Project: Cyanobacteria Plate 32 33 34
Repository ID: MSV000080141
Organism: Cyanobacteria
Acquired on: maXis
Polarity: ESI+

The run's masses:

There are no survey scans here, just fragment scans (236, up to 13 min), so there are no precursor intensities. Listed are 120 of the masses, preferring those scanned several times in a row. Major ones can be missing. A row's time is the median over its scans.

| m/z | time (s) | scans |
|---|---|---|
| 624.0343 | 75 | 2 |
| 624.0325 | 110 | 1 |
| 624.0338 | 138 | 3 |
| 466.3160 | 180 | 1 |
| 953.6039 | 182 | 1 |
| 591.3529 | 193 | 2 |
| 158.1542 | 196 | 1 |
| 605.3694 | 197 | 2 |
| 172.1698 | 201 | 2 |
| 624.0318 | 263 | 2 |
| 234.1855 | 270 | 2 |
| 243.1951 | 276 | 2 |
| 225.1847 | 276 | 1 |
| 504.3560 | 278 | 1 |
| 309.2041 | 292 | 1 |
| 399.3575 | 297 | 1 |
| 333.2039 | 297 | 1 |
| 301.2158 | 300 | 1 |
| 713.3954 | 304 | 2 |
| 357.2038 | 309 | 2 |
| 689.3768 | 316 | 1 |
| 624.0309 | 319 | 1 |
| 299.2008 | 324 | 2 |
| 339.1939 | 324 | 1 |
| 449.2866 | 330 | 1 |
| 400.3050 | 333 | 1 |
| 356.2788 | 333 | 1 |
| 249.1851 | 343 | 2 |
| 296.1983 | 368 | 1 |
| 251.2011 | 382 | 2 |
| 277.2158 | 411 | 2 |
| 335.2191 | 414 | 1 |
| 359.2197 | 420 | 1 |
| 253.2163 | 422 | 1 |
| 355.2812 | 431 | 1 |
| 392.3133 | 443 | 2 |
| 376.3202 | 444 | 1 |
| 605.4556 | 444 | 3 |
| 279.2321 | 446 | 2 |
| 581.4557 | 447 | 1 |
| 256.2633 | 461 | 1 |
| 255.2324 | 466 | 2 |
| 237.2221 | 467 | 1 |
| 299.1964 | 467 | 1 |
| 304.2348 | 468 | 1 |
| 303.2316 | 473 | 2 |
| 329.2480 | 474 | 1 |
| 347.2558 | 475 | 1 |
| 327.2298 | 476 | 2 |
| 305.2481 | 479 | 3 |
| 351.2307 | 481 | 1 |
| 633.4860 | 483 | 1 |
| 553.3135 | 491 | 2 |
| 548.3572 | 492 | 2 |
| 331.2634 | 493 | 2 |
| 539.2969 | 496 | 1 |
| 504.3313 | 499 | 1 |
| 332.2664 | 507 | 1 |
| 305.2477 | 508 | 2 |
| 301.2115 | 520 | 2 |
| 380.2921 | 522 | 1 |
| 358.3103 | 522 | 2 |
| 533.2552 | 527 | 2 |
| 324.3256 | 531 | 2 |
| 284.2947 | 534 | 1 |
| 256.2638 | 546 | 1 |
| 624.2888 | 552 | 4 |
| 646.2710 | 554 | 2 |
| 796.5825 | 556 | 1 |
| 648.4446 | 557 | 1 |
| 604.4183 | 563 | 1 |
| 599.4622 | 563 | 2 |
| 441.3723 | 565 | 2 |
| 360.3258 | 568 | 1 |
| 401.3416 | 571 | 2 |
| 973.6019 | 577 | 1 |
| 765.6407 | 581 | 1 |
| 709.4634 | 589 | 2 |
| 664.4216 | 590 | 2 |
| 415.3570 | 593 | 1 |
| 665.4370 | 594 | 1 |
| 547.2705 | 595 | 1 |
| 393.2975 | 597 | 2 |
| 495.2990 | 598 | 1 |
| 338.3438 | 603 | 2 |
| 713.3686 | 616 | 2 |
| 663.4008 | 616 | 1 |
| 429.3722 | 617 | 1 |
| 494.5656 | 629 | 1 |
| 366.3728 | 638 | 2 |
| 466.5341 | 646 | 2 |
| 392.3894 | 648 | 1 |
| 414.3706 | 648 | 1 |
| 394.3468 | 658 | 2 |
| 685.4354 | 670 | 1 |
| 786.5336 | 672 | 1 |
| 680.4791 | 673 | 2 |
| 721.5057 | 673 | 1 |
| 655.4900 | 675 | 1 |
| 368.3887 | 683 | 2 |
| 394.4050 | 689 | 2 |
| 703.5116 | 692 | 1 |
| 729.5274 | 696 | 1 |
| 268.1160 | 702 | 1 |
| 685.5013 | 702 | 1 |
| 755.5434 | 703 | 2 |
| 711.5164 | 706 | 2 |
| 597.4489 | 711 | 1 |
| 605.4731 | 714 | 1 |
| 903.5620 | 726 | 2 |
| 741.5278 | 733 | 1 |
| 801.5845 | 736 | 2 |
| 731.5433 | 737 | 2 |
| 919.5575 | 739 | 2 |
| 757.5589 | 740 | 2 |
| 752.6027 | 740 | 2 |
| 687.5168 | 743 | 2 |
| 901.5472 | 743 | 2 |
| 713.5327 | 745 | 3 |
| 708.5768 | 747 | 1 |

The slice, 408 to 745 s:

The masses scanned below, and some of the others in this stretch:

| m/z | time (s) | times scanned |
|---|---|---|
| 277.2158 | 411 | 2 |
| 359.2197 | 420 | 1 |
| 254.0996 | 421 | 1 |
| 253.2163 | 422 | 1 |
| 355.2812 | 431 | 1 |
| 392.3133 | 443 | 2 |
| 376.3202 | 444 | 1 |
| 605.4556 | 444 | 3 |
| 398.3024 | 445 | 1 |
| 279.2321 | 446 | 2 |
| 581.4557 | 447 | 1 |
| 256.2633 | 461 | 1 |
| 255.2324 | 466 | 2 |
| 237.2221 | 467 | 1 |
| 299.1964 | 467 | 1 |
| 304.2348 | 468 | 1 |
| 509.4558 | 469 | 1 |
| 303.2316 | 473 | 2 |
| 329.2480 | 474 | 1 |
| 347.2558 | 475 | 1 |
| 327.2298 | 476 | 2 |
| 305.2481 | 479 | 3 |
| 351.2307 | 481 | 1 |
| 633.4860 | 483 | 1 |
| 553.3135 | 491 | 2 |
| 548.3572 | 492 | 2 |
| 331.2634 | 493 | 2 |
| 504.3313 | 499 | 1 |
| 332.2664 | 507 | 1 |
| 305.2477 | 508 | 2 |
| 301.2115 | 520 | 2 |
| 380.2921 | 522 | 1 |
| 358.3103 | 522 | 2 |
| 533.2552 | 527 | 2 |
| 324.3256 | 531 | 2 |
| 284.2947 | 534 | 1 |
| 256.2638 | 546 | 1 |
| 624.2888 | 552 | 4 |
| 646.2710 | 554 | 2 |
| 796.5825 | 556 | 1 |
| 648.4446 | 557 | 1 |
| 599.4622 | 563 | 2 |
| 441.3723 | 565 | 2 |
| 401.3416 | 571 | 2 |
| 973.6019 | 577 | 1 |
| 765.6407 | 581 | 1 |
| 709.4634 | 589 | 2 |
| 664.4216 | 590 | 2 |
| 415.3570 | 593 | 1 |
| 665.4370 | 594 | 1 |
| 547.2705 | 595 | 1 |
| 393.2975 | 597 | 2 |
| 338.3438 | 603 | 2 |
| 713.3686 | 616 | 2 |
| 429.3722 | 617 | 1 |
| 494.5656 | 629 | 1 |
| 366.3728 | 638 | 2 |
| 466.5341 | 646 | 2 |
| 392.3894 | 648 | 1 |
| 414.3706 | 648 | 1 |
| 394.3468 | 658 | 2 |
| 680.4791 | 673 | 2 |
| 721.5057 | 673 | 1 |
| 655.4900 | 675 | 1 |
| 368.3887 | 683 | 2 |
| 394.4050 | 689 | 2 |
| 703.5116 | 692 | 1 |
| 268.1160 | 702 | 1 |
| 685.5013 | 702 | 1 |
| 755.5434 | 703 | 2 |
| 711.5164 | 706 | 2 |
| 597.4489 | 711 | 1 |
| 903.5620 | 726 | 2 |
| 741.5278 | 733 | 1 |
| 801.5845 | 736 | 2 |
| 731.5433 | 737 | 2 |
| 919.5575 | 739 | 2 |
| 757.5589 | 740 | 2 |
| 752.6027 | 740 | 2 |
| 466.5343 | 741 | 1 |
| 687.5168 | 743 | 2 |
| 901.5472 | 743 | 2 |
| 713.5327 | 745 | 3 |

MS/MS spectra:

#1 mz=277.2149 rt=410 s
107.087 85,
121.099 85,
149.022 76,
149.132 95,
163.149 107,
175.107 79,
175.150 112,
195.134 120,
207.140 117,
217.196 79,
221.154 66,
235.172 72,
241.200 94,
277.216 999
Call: Tentative composition C18H29O2+.

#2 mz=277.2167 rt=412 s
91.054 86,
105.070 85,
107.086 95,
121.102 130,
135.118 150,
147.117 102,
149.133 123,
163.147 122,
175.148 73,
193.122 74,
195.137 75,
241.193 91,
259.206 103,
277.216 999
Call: Composition C18H29O2+; not identified further. A better scan would help confirm this.
Peak assignments: 277.216 C18H29O2+ (precursor) | 259.206 C18H27O+ loss of H2O | 241.193 C18H25+ loss of 2 H2O | 195.137 C12H19O2+ loss of C6H10 | 193.122 C12H17O2+ loss of C6H12 | 175.148 C13H19+ loss of C5H10O2 | 163.147 C12H19+ loss of C6H10O2 | 149.133 C11H17+ loss of C7H12O2 | 147.117 C11H15+ loss of C7H14O2 | 135.118 C10H15+ loss of C8H14O2 | 121.102 C9H13+ loss of C9H16O2 | 107.086 C8H11+ loss of C10H18O2 | 105.070 C8H9+ loss of C10H20O2 | 91.054 C7H7+ loss of C11H22O2

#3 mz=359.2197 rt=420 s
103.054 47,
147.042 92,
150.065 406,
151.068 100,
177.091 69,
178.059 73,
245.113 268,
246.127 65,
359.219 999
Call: Tentative composition C22H31O4+. A better scan would help confirm this.

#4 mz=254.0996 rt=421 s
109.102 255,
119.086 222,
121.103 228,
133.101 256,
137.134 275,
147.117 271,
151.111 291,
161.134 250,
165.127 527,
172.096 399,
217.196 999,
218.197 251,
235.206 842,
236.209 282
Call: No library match. No formula scored well.

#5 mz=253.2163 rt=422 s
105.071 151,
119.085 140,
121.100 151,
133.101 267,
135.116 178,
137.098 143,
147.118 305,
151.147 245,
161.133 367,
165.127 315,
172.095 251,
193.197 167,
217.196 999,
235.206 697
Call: Ion C16H29O2+, likely [M+H]+ of C16H28O2; structure open.
Possible structures for C16H28O2 [M+H]+ (probability): 5-[(Z)-dodec-5-enyl]oxolan-2-one, CCCCCCC=CCCCCC1CCC(=O)O1, p=0.27 | 6-[(Z)-undec-4-enyl]oxan-2-one, CCCCCCC=CCCCC1CCCC(=O)O1, p=0.04 | none of these, p=0.69
Peak assignments: 235.206 C16H27O+ loss of H2O | 217.196 C16H25+ loss of 2 H2O | 165.127 C11H17O+ loss of C5H12O | 151.147 C11H19+ loss of C5H10O2 | 135.116 C10H15+ loss of C6H14O2 | 133.101 C10H13+ | 119.085 C9H11+ | 105.071 C8H9+

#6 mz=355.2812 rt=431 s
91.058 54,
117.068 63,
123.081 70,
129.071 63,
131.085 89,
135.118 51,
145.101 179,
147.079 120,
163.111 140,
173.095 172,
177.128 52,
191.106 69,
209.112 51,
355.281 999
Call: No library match. No formula scored well. Low-mass fragments fit 145.101 C11H13+, 131.085 C10H11+, 123.081 C8H11O+.

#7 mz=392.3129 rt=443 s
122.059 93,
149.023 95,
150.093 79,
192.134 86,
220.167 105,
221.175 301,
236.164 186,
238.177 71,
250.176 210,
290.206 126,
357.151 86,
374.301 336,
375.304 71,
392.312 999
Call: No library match. Ranked ion formulas (unconfirmed): C19H42N3O5+ 0.80. The first would be C19H41N3O5 as [M+H]+. Assuming C19H42N3O5+: assigned product ions: 374.301 C19H40N3O4+, 290.206 C13H28N3O4+, 250.176 C10H24N3O4+, 238.177 C9H24N3O4+, 221.175 C11H25O4+, 192.134 C7H18N3O3+, 149.023 C8H5O3+. Neutral losses: H2O to 374.301.

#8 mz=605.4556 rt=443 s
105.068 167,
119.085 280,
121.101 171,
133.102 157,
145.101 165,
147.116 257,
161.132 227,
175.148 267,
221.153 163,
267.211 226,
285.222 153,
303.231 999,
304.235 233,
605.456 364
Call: Tentative composition C40H61O4+.
Peak assignments: 605.456 C40H61O4+ (precursor) | 303.231 C20H31O2+ | 285.222 C20H29O+ | 267.211 C20H27+ | 221.153 C14H21O2+ | 175.148 C13H19+ | 161.132 C12H17+ | 147.116 C11H15+ | 145.101 C11H13+ | 133.102 C10H13+ | 121.101 C9H13+ | 119.085 C9H11+

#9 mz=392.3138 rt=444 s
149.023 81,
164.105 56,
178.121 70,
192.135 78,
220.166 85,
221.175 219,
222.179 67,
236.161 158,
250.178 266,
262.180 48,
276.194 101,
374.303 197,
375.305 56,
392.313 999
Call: Tentative composition C24H42NO3+. A better scan would help confirm this.

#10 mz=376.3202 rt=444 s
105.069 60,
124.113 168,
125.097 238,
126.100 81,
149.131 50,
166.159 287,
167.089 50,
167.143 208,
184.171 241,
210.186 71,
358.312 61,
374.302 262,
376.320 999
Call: Tentative composition C24H42NO2+.
Possible structures for C24H41NO2 [M+H]+ (probability): 7-hydroxy-N-(2-phenylethyl)hexadecanamide, CCCCCCCCCC(O)CCCCCC(=O)NCCc1ccccc1, p=0.10 | 9-hydroxy-N-(2-phenylethyl)hexadecanamide, CCCCCCCC(O)CCCCCCCC(=O)NCCc1ccccc1, p=0.09 | CC(CCC(N)=O)C1CCC2C3CCC4CC(O)CCC4(C)C3CCC12C, p=0.07 | none of these, p=0.74
Peak assignments: 376.320 C24H42NO2+ (precursor) | 358.312 C24H40NO+ loss of H2O | 210.186 C13H24NO+ loss of C11H18O | 184.171 C11H22NO+ loss of C13H20O | 167.143 C11H19O+ | 166.159 C11H20N+ | 149.131 C11H17+ | 125.097 C8H13O+ | 124.113 C8H14N+ | 105.069 C8H9+

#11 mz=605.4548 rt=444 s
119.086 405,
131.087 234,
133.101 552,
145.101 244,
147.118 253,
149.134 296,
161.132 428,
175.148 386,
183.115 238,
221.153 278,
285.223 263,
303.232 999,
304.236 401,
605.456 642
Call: Tentative composition C40H61O4+.
Peak assignments: 605.456 C40H61O4+ (precursor) | 303.232 C20H31O2+ | 221.153 C14H21O2+ | 175.148 C13H19+ | 161.132 C12H17+ | 145.101 C11H13+ | 133.101 C10H13+ | 119.086 C9H11+

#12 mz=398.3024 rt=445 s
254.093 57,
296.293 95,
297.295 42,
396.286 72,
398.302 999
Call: Tentative composition C24H41NNaO2+.

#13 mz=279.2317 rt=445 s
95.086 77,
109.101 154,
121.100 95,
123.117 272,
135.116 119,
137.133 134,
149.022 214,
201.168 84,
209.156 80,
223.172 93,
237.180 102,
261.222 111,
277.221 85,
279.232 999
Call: Composition C18H31O2+; not identified further.

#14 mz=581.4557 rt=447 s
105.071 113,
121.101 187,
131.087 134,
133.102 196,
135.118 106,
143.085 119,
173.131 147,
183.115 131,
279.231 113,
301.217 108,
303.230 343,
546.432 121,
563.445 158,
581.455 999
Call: Tentative composition C38H61O4+.
Peak assignments: 581.455 C38H61O4+ (precursor) | 563.445 C38H59O3+ loss of H2O | 303.230 C20H31O2+ | 301.217 C20H29O2+ | 279.231 C18H31O2+ | 173.131 C13H17+ | 143.085 C11H11+ | 133.102 C10H13+ | 131.087 C10H11+ | 121.101 C9H13+

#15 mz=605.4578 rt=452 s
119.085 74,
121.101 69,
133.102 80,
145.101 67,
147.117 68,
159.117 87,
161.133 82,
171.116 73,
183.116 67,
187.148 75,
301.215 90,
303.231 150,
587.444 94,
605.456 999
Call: Tentative composition C40H61O4+.
Peak assignments: 605.456 C40H61O4+ (precursor) | 587.444 C40H59O3+ loss of H2O | 303.231 C20H31O2+ | 301.215 C20H29O2+ | 187.148 C14H19+ | 183.116 C14H15+ | 171.116 C13H15+ | 161.133 C12H17+ | 159.117 C12H15+ | 147.117 C11H15+ | 145.101 C11H13+ | 133.102 C10H13+ | 121.101 C9H13+ | 119.085 C9H11+

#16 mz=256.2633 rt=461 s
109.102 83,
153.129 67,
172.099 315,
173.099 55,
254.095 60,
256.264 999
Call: Tentative composition C16H34NO+.

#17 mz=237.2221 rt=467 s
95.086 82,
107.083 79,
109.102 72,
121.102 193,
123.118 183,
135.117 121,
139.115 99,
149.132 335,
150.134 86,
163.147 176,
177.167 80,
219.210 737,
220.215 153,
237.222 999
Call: Composition C16H29O+; not identified further. A better scan would help confirm this.
Peak assignments: 237.222 C16H29O+ (precursor) | 219.210 C16H27+ loss of H2O | 149.132 C11H17+ loss of C5H12O | 135.117 C10H15+ loss of C6H14O | 121.102 C9H13+ loss of C7H16O | 109.102 C8H13+ loss of C8H16O | 95.086 C7H11+ loss of C9H18O

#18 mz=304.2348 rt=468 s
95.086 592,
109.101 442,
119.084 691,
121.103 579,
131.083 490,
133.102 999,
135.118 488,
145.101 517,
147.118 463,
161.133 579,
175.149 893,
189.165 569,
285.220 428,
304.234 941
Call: Tentative composition C20H31O2+. The selected precursor is its M+1 isotope peak.

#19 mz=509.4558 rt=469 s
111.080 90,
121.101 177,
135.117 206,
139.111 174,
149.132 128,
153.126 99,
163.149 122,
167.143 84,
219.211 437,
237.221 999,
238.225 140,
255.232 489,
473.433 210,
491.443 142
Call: Composition C32H61O4+; not identified further.
Peak assignments: 491.443 C32H59O3+ loss of H2O | 473.433 C32H57O2+ loss of 2 H2O | 255.232 C16H31O2+ | 237.221 C16H29O+ | 219.211 C16H27+ | 167.143 C11H19O+ | 163.149 C12H19+ | 149.132 C11H17+ | 139.111 C9H15O+ | 135.117 C10H15+ | 121.101 C9H13+ | 111.080 C7H11O+

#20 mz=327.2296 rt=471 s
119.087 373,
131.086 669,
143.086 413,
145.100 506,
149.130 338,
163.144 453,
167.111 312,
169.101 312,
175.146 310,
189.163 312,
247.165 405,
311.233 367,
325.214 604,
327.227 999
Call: Tentative composition C20H32NaO2+.
Peak assignments: 327.227 C20H32NaO2+ (precursor) | 247.165 C14H24NaO2+ loss of C6H8 | 189.163 C14H21+ loss of C6H11NaO2 | 169.101 C13H13+ | 143.086 C11H11+ | 131.086 C10H11+ loss of C10H21NaO2

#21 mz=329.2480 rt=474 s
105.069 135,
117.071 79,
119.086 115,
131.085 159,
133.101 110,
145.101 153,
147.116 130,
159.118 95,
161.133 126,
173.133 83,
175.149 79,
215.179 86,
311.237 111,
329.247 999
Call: Level 3: C22H32O2 | [M+H]+ | FA 22:6 or isomer.
Peak assignments: 329.247 C22H33O2+ (precursor) | 311.237 C22H31O+ loss of H2O | 215.179 C16H23+ loss of C6H10O2 | 175.149 C13H19+ loss of C9H14O2 | 173.133 C13H17+ loss of C9H16O2 | 161.133 C12H17+ loss of C10H16O2 | 159.118 C12H15+ loss of C10H18O2 | 147.116 C11H15+ loss of C11H18O2 | 145.101 C11H13+ loss of C11H20O2 | 133.101 C10H13+ loss of C12H20O2 | 131.085 C10H11+ loss of C12H22O2 | 119.086 C9H11+ | 117.071 C9H9+ | 105.069 C8H9+

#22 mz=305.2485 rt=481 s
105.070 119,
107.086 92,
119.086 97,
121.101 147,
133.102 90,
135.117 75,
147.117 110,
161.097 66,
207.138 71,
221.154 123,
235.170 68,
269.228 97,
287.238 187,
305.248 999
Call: [M+H]+ of FA 20:4, C20H32O2; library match, given at the level the spectrum supports.
Peak assignments: 305.248 C20H33O2+ (precursor) | 287.238 C20H31O+ loss of H2O | 269.228 C20H29+ loss of 2 H2O | 235.170 C15H23O2+ loss of C5H10 | 221.154 C14H21O2+ loss of C6H12 | 207.138 C13H19O2+ loss of C7H14 | 147.117 C11H15+ loss of C9H18O2 | 135.117 C10H15+ loss of C10H18O2 | 121.101 C9H13+ loss of C11H20O2 | 119.086 C9H11+ loss of C11H22O2 | 107.086 C8H11+ loss of C12H22O2 | 105.070 C8H9+

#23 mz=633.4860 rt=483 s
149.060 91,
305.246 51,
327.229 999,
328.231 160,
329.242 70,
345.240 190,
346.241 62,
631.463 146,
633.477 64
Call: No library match. Ranked ion formulas (unconfirmed): C37H65N2O6+ 0.18.

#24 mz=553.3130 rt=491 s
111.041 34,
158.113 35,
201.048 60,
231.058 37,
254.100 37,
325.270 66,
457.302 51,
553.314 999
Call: Composition C31H46NaO7+; not identified further. This ion alone may not settle the call.

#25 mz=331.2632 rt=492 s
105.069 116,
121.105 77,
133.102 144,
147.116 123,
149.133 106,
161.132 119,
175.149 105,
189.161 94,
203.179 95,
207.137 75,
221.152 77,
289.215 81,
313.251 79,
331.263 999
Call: Composition C22H35O2+; not identified further.
Peak assignments: 331.263 C22H35O2+ (precursor) | 313.251 C22H33O+ loss of H2O | 289.215 C19H29O2+ loss of C3H6 | 221.152 C14H21O2+ loss of C8H14 | 207.137 C13H19O2+ loss of C9H16 | 203.179 C15H23+ loss of C7H12O2 | 175.149 C13H19+ loss of C9H16O2 | 161.132 C12H17+ loss of C10H18O2 | 149.133 C11H17+ loss of C11H18O2 | 147.116 C11H15+ loss of C11H20O2 | 133.102 C10H13+ loss of C12H22O2 | 105.069 C8H9+

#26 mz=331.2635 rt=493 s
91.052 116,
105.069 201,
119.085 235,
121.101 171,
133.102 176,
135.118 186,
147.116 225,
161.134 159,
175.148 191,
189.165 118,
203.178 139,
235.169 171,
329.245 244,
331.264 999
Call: Composition C22H35O2+; not identified further. Class: Fatty Acyls.
Peak assignments: 331.264 C22H35O2+ (precursor) | 235.169 C15H23O2+ loss of C7H12 | 203.178 C15H23+ loss of C7H12O2 | 189.165 C14H21+ loss of C8H14O2 | 175.148 C13H19+ loss of C9H16O2 | 147.116 C11H15+ loss of C11H20O2 | 133.102 C10H13+ loss of C12H22O2 | 121.101 C9H13+ | 119.085 C9H11+ | 105.069 C8H9+

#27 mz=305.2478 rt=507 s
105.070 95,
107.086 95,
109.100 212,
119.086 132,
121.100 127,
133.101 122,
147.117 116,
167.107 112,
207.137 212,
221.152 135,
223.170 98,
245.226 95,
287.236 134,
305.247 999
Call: [M+H]+ of C20H32O2. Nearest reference: FA 20:4; the fit is partial.
Peak assignments: 305.247 C20H33O2+ (precursor) | 287.236 C20H31O+ loss of H2O | 245.226 C18H29+ loss of C2H4O2 | 223.170 C14H23O2+ loss of C6H10 | 221.152 C14H21O2+ loss of C6H12 | 207.137 C13H19O2+ loss of C7H14 | 167.107 C10H15O2+ loss of C10H18 | 147.117 C11H15+ loss of C9H18O2 | 133.101 C10H13+ loss of C10H20O2 | 119.086 C9H11+ loss of C11H22O2 | 109.100 C8H13+ loss of C12H20O2 | 107.086 C8H11+ loss of C12H22O2 | 105.070 C8H9+

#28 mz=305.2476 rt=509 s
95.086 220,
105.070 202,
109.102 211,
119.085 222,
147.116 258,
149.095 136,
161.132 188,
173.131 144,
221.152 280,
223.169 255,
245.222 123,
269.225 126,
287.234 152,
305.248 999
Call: Composition C20H33O2+; not identified further.
Peak assignments: 305.248 C20H33O2+ (precursor) | 269.225 C20H29+ loss of 2 H2O | 223.169 C14H23O2+ loss of C6H10 | 161.132 C12H17+ loss of C8H16O2 | 149.095 C10H13O+ loss of C10H20O | 147.116 C11H15+ loss of C9H18O2 | 119.085 C9H11+ loss of C11H22O2 | 105.070 C8H9+ | 95.086 C7H11+

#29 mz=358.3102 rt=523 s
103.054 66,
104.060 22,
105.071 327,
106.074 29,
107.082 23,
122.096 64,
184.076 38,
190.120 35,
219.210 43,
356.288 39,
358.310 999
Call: Ion C24H40NO+, likely [M+H]+ of C24H39NO; structure open.
Peak assignments: 358.310 C24H40NO+ (precursor) | 219.210 C16H27+ loss of C8H13NO | 122.096 C8H12N+ | 105.071 C8H9+ | 103.054 C8H7+

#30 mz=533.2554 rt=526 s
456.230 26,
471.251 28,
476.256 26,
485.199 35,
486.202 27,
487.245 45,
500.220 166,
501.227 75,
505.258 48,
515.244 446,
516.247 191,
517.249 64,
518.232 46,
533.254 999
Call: Tentative composition C33H33N4O3+.
Peak assignments: 533.254 C33H33N4O3+ (precursor) | 518.232 C32H30N4O3+• | 515.244 C33H31N4O2+ loss of H2O | 505.258 C32H33N4O2+ loss of CO | 501.227 C32H29N4O2+ loss of CH4O | 500.220 C32H28N4O2+• | 485.199 C31H25N4O2+

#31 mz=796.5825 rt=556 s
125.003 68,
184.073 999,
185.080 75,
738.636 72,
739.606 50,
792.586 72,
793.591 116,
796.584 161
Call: Composition C45H83NO8P+; not identified further. Class: Glycerophospholipids.
Peak assignments: 796.584 C45H83NO8P+ (precursor) | 185.080 C9H13O4+ | 184.073 C5H15NO4P+

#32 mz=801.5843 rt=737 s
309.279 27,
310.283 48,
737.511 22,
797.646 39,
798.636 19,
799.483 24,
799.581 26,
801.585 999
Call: Tentative composition C46H82NaO9+. This ion alone may not settle the call.

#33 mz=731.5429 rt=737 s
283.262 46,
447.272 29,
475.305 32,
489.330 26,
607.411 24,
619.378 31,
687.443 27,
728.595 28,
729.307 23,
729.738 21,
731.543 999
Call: Tentative composition C42H76NaO8+. A better scan would help confirm this.

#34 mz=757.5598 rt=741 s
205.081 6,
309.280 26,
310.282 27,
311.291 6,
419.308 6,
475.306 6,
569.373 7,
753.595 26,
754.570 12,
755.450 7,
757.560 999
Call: Composition C44H78NaO8+; not identified further. This ion alone may not settle the call.

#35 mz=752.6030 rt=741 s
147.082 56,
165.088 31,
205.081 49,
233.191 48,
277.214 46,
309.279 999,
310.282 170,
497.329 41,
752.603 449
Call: Ion C44H82NO8+, likely [M+NH4]+ of C44H78O8; structure open. Class: Benzene and substituted derivatives.
Possible structures for C44H78O8 [M+NH4]+ (probability): CCCCCCCCC=CCCCCCCCC(=O)OCCOCCOCCOCCOCCOCCOc1ccc(CCCCCCCC)cc1 (in silico), p=0.20 | none of these, p=0.80
Peak assignments: 752.603 C44H82NO8+ (precursor) | 309.279 C20H37O2+ | 233.191 C16H25O+

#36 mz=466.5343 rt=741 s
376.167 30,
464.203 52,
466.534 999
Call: Tentative composition C32H68N+. A better scan would help confirm this.

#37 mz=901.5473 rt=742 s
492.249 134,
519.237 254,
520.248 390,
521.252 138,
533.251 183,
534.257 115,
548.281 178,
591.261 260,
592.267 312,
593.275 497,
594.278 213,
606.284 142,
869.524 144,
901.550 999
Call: Tentative composition C55H73N4O7+. The call may need more than this one scan.
Possible structures for C55H72N4O7 [M+H]+ (probability): C=Cc1c(C)c2cc3nc(c4c5[nH]c(cc6nc(cc1[nH]2)C(C=O)=C6CC)c(C)c5C(=O)C4(O)C(=O)OC)C(CCC(=O)OCC=C(C)CCCC(C)CCCC(C)CCCC(C)C)C3C, p=0.28 | none of these, p=0.72
Peak assignments: 901.550 C55H73N4O7+ (precursor) | 869.524 C54H69N4O6+ loss of CH4O | 606.284 C38H40NO6+ | 593.275 C35H37N4O5+ | 592.267 C37H38NO6+ | 591.261 C35H35N4O5+ | 548.281 C36H38NO4+ | 534.257 C30H36N3O6+ | 520.248 C34H34NO4+ | 492.249 C28H34N3O5+

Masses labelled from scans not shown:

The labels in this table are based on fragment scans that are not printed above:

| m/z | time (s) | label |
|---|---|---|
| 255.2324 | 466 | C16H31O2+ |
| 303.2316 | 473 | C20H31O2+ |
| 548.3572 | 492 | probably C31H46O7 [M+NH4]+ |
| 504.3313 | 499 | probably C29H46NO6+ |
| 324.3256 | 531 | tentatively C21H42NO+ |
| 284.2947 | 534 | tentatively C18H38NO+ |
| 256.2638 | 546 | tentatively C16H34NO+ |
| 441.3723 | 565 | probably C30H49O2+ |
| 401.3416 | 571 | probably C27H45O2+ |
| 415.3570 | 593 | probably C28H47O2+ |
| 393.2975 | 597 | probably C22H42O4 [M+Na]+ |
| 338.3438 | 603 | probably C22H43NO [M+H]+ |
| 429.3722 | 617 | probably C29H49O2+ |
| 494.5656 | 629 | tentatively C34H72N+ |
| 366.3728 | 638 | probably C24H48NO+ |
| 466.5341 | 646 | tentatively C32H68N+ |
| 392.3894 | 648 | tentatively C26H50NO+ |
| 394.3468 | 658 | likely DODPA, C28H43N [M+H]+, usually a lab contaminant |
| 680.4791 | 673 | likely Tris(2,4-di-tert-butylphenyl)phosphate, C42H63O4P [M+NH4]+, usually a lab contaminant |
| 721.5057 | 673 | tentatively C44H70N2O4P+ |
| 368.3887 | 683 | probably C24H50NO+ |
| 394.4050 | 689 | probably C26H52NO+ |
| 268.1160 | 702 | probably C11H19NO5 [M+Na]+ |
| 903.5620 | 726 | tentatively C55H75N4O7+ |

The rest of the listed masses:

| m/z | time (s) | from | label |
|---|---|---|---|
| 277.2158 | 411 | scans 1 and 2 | tentatively C18H29O2+ |
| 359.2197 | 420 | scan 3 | tentatively C22H31O4+ |
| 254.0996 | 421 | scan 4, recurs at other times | unknown (perhaps background, or a peak's tail) |
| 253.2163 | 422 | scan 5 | probably C16H28O2 [M+H]+ |
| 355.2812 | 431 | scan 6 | unknown |
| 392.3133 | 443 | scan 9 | tentatively C24H42NO3+ |
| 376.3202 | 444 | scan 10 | tentatively C24H42NO2+ |
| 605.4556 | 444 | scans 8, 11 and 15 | tentatively C40H61O4+ |
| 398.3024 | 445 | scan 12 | tentatively C24H41NNaO2+ |
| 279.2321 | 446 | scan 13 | probably C18H31O2+ |
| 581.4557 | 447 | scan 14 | tentatively C38H61O4+ |
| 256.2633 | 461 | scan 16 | tentatively C16H34NO+ |
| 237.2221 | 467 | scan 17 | probably C16H29O+ |
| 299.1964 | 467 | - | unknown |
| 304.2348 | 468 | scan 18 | perhaps an isotope peak of C20H31O2+ |
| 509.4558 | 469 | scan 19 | C32H61O4+ |
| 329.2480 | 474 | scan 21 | tentatively FA 22:6 or an isomer, C22H32O2 [M+H]+ |
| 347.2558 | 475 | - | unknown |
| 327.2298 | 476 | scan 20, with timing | probably [M+Na]+ of the molecule that gives 305.2481 (putatively FA 20:4) |
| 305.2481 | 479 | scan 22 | putatively FA 20:4, C20H32O2 [M+H]+ |
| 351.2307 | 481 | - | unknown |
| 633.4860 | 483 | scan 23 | unknown |
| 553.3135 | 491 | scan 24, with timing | probably [M+Na]+ of the molecule that gives 548.3572 (C31H46O7) |
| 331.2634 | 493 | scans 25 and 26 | C22H35O2+ |
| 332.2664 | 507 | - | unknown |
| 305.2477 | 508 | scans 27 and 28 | tentatively FA 20:4 or an isomer, C20H32O2 [M+H]+ |
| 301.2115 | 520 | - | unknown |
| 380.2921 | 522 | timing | probably [M+Na]+ of the molecule that gives 358.3103 (C24H39NO) |
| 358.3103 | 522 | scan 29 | probably C24H39NO [M+H]+ |
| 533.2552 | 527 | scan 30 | tentatively C33H33N4O3+ |
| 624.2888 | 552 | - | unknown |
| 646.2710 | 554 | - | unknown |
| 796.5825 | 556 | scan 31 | C45H83NO8P+ |
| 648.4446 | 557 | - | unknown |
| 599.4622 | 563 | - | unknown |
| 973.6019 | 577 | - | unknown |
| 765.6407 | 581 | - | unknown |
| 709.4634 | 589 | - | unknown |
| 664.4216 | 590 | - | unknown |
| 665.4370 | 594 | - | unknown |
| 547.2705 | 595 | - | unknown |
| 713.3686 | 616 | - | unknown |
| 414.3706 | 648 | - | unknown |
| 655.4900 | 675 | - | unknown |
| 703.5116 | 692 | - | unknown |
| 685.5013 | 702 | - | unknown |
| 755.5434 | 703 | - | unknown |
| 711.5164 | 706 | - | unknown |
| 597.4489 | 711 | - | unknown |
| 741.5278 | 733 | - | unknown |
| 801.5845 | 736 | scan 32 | tentatively C46H82NaO9+ |
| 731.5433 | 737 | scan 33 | tentatively C42H76NaO8+ |
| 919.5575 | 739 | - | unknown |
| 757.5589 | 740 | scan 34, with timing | probably [M+Na]+ of the molecule that gives 752.6027 (C44H78O8) |
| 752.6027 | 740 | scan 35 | probably C44H78O8 [M+NH4]+ |
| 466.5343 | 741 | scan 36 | tentatively C32H68N+ |
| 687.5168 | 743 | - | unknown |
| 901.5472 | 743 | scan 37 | tentatively C55H73N4O7+ |
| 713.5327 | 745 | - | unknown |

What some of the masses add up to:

- At 479 s, 2 masses probably come from one molecule, putatively FA 20:4 (C20H32O2): 305.2481 [M+H]+ and 327.2298 [M+Na]+.
- At 492 s, 2 masses probably come from one molecule, C31H46O7: 548.3572 [M+NH4]+ and 553.3135 [M+Na]+.
- At 522 s, 2 masses probably come from one molecule, C24H39NO: 358.3103 [M+H]+ and 380.2921 [M+Na]+.
- At 740 s, 2 masses probably come from one molecule, C44H78O8: 752.6027 [M+NH4]+ and 757.5589 [M+Na]+.